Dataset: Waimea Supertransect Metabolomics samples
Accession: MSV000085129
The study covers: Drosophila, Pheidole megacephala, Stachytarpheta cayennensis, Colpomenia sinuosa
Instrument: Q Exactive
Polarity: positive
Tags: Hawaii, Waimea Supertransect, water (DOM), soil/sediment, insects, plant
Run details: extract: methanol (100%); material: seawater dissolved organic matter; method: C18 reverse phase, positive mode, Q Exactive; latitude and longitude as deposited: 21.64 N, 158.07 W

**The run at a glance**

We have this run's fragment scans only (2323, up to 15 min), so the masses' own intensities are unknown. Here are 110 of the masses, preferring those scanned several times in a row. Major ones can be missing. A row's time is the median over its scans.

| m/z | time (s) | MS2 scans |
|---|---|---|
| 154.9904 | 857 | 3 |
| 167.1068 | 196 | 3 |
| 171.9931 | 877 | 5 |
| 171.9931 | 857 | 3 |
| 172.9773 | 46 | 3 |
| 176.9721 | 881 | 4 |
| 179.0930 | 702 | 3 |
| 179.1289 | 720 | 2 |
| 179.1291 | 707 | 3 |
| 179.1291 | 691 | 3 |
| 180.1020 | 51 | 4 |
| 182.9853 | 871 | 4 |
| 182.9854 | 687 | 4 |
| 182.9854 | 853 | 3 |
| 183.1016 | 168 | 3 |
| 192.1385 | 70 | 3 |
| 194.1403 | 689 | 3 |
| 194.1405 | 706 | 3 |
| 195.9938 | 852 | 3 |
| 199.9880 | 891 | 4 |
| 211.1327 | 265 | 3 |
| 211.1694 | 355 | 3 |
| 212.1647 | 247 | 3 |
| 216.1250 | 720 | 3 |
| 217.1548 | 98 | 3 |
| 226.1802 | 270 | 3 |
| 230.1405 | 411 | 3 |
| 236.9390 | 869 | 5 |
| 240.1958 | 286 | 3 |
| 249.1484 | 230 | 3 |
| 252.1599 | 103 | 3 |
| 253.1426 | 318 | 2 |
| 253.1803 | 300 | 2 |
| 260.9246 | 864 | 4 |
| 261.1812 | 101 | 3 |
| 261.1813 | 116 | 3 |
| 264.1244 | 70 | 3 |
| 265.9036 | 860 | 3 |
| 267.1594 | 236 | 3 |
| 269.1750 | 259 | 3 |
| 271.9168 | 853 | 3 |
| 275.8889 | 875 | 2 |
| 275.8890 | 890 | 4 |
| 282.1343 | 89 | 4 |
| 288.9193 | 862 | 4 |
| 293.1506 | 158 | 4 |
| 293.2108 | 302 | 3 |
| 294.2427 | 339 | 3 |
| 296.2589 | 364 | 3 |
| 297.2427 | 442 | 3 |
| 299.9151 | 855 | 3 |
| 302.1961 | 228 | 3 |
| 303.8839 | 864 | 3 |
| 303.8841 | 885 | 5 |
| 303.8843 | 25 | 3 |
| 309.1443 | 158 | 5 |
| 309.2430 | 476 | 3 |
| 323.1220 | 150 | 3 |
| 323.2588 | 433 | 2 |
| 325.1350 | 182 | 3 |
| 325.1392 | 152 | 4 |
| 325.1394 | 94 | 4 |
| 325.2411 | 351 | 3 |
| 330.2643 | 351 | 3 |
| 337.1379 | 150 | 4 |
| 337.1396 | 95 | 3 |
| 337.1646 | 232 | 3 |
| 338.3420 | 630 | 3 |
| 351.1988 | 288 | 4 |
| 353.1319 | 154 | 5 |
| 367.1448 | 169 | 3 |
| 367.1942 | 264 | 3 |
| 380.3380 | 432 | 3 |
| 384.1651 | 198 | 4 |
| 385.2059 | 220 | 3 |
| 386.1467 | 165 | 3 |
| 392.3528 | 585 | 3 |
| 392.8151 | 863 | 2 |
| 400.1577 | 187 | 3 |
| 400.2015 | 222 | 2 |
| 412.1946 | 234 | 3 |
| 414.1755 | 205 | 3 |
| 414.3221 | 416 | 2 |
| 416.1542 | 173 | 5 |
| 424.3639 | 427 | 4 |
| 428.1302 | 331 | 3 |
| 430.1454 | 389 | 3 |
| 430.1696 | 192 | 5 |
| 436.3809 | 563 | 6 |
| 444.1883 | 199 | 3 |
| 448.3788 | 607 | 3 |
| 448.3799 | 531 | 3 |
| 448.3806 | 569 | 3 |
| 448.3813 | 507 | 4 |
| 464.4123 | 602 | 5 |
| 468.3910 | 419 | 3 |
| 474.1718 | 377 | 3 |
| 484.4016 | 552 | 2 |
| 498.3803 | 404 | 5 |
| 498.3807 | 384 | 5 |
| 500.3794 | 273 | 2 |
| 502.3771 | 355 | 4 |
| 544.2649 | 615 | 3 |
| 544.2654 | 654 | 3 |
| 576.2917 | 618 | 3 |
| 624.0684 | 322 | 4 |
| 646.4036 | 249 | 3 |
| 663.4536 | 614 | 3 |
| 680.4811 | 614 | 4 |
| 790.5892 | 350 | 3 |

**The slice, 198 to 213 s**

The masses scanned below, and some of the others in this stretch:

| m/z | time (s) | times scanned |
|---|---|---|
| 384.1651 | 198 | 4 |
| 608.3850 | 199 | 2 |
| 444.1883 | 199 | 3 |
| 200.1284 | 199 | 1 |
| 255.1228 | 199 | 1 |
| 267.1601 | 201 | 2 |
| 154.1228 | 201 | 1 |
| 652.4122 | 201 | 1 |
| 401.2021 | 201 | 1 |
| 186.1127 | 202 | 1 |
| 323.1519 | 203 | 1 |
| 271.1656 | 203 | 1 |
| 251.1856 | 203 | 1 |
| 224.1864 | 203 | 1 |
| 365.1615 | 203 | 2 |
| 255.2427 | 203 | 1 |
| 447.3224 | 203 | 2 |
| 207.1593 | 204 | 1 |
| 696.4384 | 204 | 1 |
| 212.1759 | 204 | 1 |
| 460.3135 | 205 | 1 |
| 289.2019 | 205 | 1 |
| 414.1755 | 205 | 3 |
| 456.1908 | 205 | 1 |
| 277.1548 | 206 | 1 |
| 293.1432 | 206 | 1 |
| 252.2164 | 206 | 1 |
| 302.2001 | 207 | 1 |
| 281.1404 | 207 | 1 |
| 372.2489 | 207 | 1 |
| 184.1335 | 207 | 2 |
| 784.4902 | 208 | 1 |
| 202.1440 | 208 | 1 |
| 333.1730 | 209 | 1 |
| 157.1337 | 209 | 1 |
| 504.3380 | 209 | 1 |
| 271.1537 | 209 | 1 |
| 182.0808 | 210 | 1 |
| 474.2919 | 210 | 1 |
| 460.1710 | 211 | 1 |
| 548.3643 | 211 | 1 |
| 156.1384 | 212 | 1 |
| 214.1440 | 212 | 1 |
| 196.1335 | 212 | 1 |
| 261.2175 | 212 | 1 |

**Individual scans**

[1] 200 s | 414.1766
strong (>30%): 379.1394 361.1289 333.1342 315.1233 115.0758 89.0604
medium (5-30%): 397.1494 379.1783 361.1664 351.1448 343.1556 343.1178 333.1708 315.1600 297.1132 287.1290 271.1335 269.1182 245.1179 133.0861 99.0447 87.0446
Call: Likely formula C19H24O9 ([M+NH4]+, ion C19H28NO9+).
Peaks:
87.0446 C4H7O2+
89.0604 C4H9O2+
99.0447 C5H7O2+
115.0758 C6H11O2+
133.0861 C6H13O3+
245.1179 C15H17O3+
269.1182 C17H17O3+
271.1335 C17H19O3+
287.1290 C17H19O4+
297.1132 C18H17O4+
315.1233 C18H19O5+
333.1342 C18H21O6+
343.1178 C19H19O6+
351.1448 C18H23O7+
361.1289 C19H21O7+
379.1394 C19H23O8+

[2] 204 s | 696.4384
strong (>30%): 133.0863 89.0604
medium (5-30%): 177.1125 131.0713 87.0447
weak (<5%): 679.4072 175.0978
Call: Likely HO-PEG15-OH, OCCOCCOCCOCCOCCOCCOCCOCCOCCOCCOCCOCCOCCOCCOCCO (C30H62O16, [M+NH4]+). Class: Organooxygen compounds.
Chance of each structure for C30H62O16 [M+NH4]+:
HO-PEG15-OH, OCCOCCOCCOCCOCCOCCOCCOCCOCCOCCOCCOCCOCCOCCOCCO 89%
something else 11%
Peaks:
87.0447 C4H7O2+
89.0604 C4H9O2+ from *CCOCCO
131.0713 C6H11O3+
133.0863 C6H13O3+ from *CCOCCOCCO
177.1125 C8H17O4+ from *CCOCCOCCOCCO

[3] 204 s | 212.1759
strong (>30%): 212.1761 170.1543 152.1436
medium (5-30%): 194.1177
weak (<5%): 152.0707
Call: Likely formula C11H21N3O ([M+H]+, ion C11H22N3O+).
Peaks:
152.1436 C10H18N+
170.1543 C10H20NO+
212.1761 C11H22N3O+ (precursor)

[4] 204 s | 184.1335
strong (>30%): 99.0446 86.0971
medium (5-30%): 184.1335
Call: Likely formula C10H17NO2 ([M+H]+, ion C10H18NO2+).
Chance of each structure for C10H17NO2 [M+H]+:
1-piperidin-1-ylpentane-1,4-dione, CC(=O)CCC(=O)N1CCCCC1 48%
something else 52%
Peaks:
86.0971 C5H12N+
99.0446 C5H7O2+
184.1335 C10H18NO2+ (precursor)

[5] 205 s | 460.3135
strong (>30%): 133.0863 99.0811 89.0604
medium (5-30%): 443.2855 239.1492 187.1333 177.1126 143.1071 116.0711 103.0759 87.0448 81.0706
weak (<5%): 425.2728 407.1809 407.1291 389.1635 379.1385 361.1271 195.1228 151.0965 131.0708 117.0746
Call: Likely formula C20H42O10 ([M+NH4]+, ion C20H46NO10+).
Peaks:
81.0706 C6H9+
87.0448 C4H7O2+
89.0604 C4H9O2+
99.0811 C6H11O+
103.0759 C5H11O2+
131.0708 C6H11O3+
133.0863 C6H13O3+
143.1071 C8H15O2+
177.1126 C8H17O4+
187.1333 C10H19O3+
195.1228 C8H19O5+
239.1492 C10H23O6+
443.2855 C20H43O10+

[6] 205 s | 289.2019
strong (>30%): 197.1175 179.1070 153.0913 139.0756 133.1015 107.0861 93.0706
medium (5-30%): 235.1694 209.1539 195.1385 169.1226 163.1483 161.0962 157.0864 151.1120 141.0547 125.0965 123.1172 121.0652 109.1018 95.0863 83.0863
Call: The ion is C15H29O5+.
Peaks:
83.0863 C6H11+
93.0706 C7H9+
95.0863 C7H11+
107.0861 C8H11+
109.1018 C8H13+
121.0652 C8H9O+
123.1172 C9H15+
125.0965 C8H13O+
133.1015 C10H13+
139.0756 C8H11O2+
141.0547 C7H9O3+
151.1120 C10H15O+
153.0913 C9H13O2+
157.0864 C8H13O3+
163.1483 C12H19+
169.1226 C10H17O2+
195.1385 C12H19O2+
209.1539 C13H21O2+
235.1694 C15H23O2+

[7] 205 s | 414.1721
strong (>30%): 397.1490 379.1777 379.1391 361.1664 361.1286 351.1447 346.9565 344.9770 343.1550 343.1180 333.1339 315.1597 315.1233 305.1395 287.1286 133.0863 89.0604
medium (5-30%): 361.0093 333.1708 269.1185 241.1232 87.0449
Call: Reads as metal adduct ion.

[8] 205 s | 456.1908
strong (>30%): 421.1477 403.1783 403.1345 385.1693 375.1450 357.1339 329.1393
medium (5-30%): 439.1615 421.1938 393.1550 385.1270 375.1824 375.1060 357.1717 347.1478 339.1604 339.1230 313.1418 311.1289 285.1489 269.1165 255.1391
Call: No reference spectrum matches. Formula: undetermined.

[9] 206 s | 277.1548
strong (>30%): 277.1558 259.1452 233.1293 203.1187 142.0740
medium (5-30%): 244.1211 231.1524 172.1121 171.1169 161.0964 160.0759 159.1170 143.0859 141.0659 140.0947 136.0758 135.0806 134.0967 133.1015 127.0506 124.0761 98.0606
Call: The ion is C15H21N2O3+.
Peaks:
98.0606 C5H8NO+
124.0761 C7H10NO+
127.0506 C5H7N2O2+
133.1015 C10H13+
134.0967 C9H12N+
135.0806 C9H11O+
136.0758 C8H10NO+
141.0659 C6H9N2O2+
143.0859 C11H11+
159.1170 C12H15+
160.0759 C10H10NO+
161.0964 C11H13O+
171.1169 C13H15+
172.1121 C12H14N+
203.1187 C12H15N2O+
233.1293 C13H17N2O2+
259.1452 C15H19N2O2+
277.1558 C15H21N2O3+ (precursor)

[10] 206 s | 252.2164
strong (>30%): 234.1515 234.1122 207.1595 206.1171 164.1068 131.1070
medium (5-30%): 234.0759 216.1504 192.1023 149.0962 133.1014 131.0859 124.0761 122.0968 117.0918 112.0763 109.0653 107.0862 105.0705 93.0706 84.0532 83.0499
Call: Tentative composition C12H30NO4+. This scan alone may not settle the call.
Peaks:
83.0499 C5H7O+
93.0706 C7H9+
105.0705 C8H9+
107.0862 C8H11+
109.0653 C7H9O+
117.0918 C6H13O2+
131.1070 C7H15O2+
133.1014 C10H13+
207.1595 C10H23O4+

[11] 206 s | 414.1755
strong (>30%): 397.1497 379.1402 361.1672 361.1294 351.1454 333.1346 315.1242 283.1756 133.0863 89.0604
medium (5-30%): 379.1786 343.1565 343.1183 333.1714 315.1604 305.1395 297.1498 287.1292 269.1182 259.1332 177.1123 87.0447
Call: Likely formula C19H24O9 ([M+NH4]+, ion C19H28NO9+).
Peaks:
87.0447 C4H7O2+
89.0604 C4H9O2+
133.0863 C6H13O3+
177.1123 C8H17O4+
259.1332 C16H19O3+
269.1182 C17H17O3+
287.1292 C17H19O4+
305.1395 C17H21O5+
315.1242 C18H19O5+
333.1346 C18H21O6+
343.1183 C19H19O6+
351.1454 C18H23O7+
361.1294 C19H21O7+
379.1402 C19H23O8+
397.1497 C19H25O9+

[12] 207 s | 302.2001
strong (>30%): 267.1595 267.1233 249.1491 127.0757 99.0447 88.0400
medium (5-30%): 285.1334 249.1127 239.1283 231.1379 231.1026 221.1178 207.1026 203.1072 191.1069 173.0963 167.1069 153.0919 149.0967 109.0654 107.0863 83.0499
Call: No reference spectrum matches. Formula: undetermined. Low-mass fragments fit 109.0654 C7H9O+, 107.0863 C8H11+, 99.0447 C5H7O2+, 88.0400 C3H6NO2+, 83.0499 C5H7O+.

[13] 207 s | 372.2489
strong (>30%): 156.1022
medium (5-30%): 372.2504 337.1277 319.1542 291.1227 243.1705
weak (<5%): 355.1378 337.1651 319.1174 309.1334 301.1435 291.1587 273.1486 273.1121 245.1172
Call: Tentative composition C18H34N3O5+.
Peaks:
156.1022 C8H14NO2+
243.1705 C12H23N2O3+
372.2504 C18H34N3O5+ (precursor)

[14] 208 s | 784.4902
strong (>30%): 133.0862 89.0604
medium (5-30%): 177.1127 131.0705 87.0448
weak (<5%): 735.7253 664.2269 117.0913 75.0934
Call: Likely HO-PEG17-OH, OCCOCCOCCOCCOCCOCCOCCOCCOCCOCCOCCOCCOCCOCCOCCOCCOCCO (C34H70O18, [M+NH4]+).
Chance of each structure for C34H70O18 [M+NH4]+:
HO-PEG17-OH, OCCOCCOCCOCCOCCOCCOCCOCCOCCOCCOCCOCCOCCOCCOCCOCCOCCO 87%
something else 13%
Peaks:
87.0448 C4H7O2+
89.0604 C4H9O2+ from *CCOCCO
131.0705 C6H11O3+
133.0862 C6H13O3+ from *CCOCCOCCO
177.1127 C8H17O4+ from *CCOCCOCCOCCO

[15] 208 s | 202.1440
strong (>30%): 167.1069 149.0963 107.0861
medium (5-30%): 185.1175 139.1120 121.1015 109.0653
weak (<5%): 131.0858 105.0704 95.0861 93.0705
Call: Likely formula C10H16O3 ([M+NH4]+, ion C10H20NO3+).
Chance of each structure for C10H16O3 [M+NH4]+:
CC(=O)CCCCC1CCC(=O)O1 (in silico) 17%
CC(=O)CCC1CC(=O)OC1(C)C 3%
6,6-dimethyl-5-(2-oxopropyl)oxan-2-one, CC(=O)CC1CCC(=O)OC1(C)C 3%
something else 77%
Peaks:
107.0861 C8H11+
109.0653 C7H9O+
121.1015 C9H13+
139.1120 C9H15O+
149.0963 C10H13O+
167.1069 C10H15O2+
185.1175 C10H17O3+

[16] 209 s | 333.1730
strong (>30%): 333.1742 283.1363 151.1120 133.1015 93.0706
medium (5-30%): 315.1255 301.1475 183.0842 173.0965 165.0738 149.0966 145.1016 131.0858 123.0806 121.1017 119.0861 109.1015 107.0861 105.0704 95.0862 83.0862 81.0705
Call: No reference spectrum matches. Formula candidates: C18H26N2O2P+ 0.12. Neutral losses: CH4O to 301.1475. Low-mass fragments fit 149.0966 C10H13O+, 145.1016 C11H13+, 133.1015 C10H13+, 131.0858 C10H11+, 121.1017 C9H13+, 119.0861 C9H11+, 109.1015 C8H13+, 107.0861 C8H11+, 105.0704 C8H9+, 95.0862 C7H11+, 93.0706 C7H9+, 83.0862 C6H11+, 81.0705 C6H9+.

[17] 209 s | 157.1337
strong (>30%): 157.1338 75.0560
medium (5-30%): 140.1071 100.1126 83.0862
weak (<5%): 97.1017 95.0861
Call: Tentatively 1-cyclohexyl-3-methylurea, CNC(=O)NC1CCCCC1 (C8H16N2O, [M+H]+).
Chance of each structure for C8H16N2O [M+H]+:
1-cyclohexyl-3-methylurea, CNC(=O)NC1CCCCC1 61%
something else 39%
Peaks:
75.0560 C2H7N2O+
83.0862 C6H11+
95.0861 C7H11+
100.1126 C6H14N+
140.1071 C8H14NO+
157.1338 C8H17N2O+ (precursor)

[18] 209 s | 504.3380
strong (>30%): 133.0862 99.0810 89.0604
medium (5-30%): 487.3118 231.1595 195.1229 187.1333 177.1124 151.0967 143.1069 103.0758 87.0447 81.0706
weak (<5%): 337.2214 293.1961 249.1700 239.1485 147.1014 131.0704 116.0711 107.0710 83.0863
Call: Likely formula C22H46O11 ([M+NH4]+, ion C22H50NO11+). Class: Organooxygen compounds.
Peaks:
81.0706 C6H9+
87.0447 C4H7O2+
89.0604 C4H9O2+
99.0810 C6H11O+
103.0758 C5H11O2+
131.0704 C6H11O3+
133.0862 C6H13O3+
143.1069 C8H15O2+
151.0967 C6H15O4+
177.1124 C8H17O4+
187.1333 C10H19O3+
195.1229 C8H19O5+
231.1595 C12H23O4+
487.3118 C22H47O11+

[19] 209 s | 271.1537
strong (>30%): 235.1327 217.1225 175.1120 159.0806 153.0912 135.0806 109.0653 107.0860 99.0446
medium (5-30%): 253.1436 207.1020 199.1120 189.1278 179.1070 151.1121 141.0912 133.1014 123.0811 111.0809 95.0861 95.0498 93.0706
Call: Likely formula C14H22O5 ([M+H]+, ion C14H23O5+).
Peaks:
93.0706 C7H9+
95.0498 C6H7O+
95.0861 C7H11+
99.0446 C5H7O2+
107.0860 C8H11+
109.0653 C7H9O+
111.0809 C7H11O+
123.0811 C8H11O+
133.1014 C10H13+
135.0806 C9H11O+
141.0912 C8H13O2+
151.1121 C10H15O+
153.0912 C9H13O2+
159.0806 C11H11O+
175.1120 C12H15O+
179.1070 C11H15O2+
189.1278 C13H17O+
199.1120 C14H15O+
207.1020 C12H15O3+
217.1225 C14H17O2+
253.1436 C14H21O4+

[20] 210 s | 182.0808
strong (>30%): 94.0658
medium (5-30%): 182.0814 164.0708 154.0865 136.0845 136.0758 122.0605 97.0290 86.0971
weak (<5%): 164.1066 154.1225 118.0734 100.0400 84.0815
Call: The ion is C9H12NO3+.
Chance of each structure for C9H11NO3 [M+H]+:
3-(2-formyl-4-methyl-1H-pyrrol-3-yl)propanoic acid, Cc1c[nH]c(C=O)c1CCC(=O)O 17%
something else 83%
Peaks:
94.0658 C6H8N+
97.0290 C5H5O2+
122.0605 C7H8NO+
136.0758 C8H10NO+
154.0865 C8H12NO2+
164.0708 C9H10NO2+
182.0814 C9H12NO3+ (precursor)

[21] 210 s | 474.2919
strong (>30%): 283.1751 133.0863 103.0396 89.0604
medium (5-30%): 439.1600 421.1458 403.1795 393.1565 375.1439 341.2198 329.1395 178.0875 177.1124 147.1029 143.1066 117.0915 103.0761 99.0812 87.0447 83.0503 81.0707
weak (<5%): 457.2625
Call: Likely formula C20H40O11 ([M+NH4]+, ion C20H44NO11+).
Peaks:
81.0707 C6H9+
83.0503 C5H7O+
87.0447 C4H7O2+
89.0604 C4H9O2+
99.0812 C6H11O+
103.0396 C4H7O3+
103.0761 C5H11O2+
117.0915 C6H13O2+
133.0863 C6H13O3+
143.1066 C8H15O2+
147.1029 C7H15O3+
177.1124 C8H17O4+
178.0875 C10H12NO2+
341.2198 C15H33O8+

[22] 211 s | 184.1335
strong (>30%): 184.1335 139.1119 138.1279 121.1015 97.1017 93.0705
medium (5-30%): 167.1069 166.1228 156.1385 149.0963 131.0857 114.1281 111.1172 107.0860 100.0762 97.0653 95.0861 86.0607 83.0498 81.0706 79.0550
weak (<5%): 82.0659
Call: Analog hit: Sebacic acid | O=C(O)CCCCCCCCC(=O)O | [M+H-H2O]+ | delta -0.9840 | +HN -O. That gives C10H18NO2+. The formula is firmer than the structure.
Peaks:
79.0550 C6H7+
81.0706 C6H9+
82.0659 C5H8N+
83.0498 C5H7O+
93.0705 C7H9+
95.0861 C7H11+
97.0653 C6H9O+
97.1017 C7H13+
107.0860 C8H11+
111.1172 C8H15+
121.1015 C9H13+
131.0857 C10H11+
138.1279 C9H16N+
139.1119 C9H15O+
149.0963 C10H13O+
156.1385 C9H18NO+
166.1228 C10H16NO+
167.1069 C10H15O2+
184.1335 C10H18NO2+ (precursor)

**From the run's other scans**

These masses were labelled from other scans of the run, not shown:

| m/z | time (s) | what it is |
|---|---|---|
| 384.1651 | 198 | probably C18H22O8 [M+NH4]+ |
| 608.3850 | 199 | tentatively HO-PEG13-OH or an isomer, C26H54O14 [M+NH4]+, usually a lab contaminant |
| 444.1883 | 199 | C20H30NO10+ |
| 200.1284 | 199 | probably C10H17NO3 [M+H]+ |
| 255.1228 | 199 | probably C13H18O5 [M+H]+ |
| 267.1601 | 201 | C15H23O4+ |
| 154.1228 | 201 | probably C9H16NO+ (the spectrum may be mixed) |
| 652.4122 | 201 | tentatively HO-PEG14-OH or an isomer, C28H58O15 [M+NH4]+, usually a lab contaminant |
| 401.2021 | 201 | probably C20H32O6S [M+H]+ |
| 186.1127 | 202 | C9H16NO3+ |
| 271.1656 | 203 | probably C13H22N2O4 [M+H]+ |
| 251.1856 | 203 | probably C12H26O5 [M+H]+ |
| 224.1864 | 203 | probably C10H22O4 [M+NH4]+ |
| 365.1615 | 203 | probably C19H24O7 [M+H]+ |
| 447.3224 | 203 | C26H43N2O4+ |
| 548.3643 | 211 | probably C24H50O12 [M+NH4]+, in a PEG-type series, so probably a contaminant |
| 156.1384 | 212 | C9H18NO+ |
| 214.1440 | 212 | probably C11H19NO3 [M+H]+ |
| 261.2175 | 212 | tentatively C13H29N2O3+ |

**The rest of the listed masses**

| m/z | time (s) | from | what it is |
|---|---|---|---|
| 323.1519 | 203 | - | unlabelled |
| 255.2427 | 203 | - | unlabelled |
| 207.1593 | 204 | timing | probably [M+H]+ of the molecule that gives 224.1864 (C10H22O4) |
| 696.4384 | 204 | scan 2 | likely HO-PEG15-OH, C30H62O16 [M+NH4]+, usually a lab contaminant |
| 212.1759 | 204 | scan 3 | probably C11H21N3O [M+H]+ |
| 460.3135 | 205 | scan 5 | probably C20H42O10 [M+NH4]+, in a PEG-type series, so probably a contaminant |
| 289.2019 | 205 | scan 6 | C15H29O5+ |
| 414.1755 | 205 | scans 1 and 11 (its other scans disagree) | probably C19H24O9 [M+NH4]+ |
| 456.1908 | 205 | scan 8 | unlabelled |
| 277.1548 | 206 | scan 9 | C15H21N2O3+ |
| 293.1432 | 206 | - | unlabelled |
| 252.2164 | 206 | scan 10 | tentatively C12H30NO4+ |
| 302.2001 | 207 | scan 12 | unlabelled |
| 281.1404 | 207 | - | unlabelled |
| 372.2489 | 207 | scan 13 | tentatively C18H34N3O5+ |
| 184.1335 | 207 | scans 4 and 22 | probably C10H17NO2 [M+H]+ |
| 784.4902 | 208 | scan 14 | likely HO-PEG17-OH, C34H70O18 [M+NH4]+, usually a lab contaminant |
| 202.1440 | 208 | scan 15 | probably C10H16O3 [M+NH4]+ |
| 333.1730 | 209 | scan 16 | unlabelled |
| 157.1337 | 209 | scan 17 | tentatively 1-cyclohexyl-3-methylurea, C8H16N2O [M+H]+, usually a lab contaminant |
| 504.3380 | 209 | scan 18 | probably C22H46O11 [M+NH4]+, in a PEG-type series, so probably a contaminant |
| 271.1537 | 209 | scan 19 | probably C14H22O5 [M+H]+ |
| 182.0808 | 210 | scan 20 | C9H12NO3+ |
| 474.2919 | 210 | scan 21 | probably C20H40O11 [M+NH4]+ |
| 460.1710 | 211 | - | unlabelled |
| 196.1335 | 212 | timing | probably [M+H-H2O]+ of the molecule that gives 214.1440 (C11H19NO3) |

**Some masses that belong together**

- At 203 s, 2 masses probably come from one molecule, C10H22O4: 224.1864 [M+NH4]+ and 207.1593 [M+H]+.
- At 212 s, 2 masses probably come from one molecule, C11H19NO3: 214.1440 [M+H]+ and 196.1335 [M+H-H2O]+.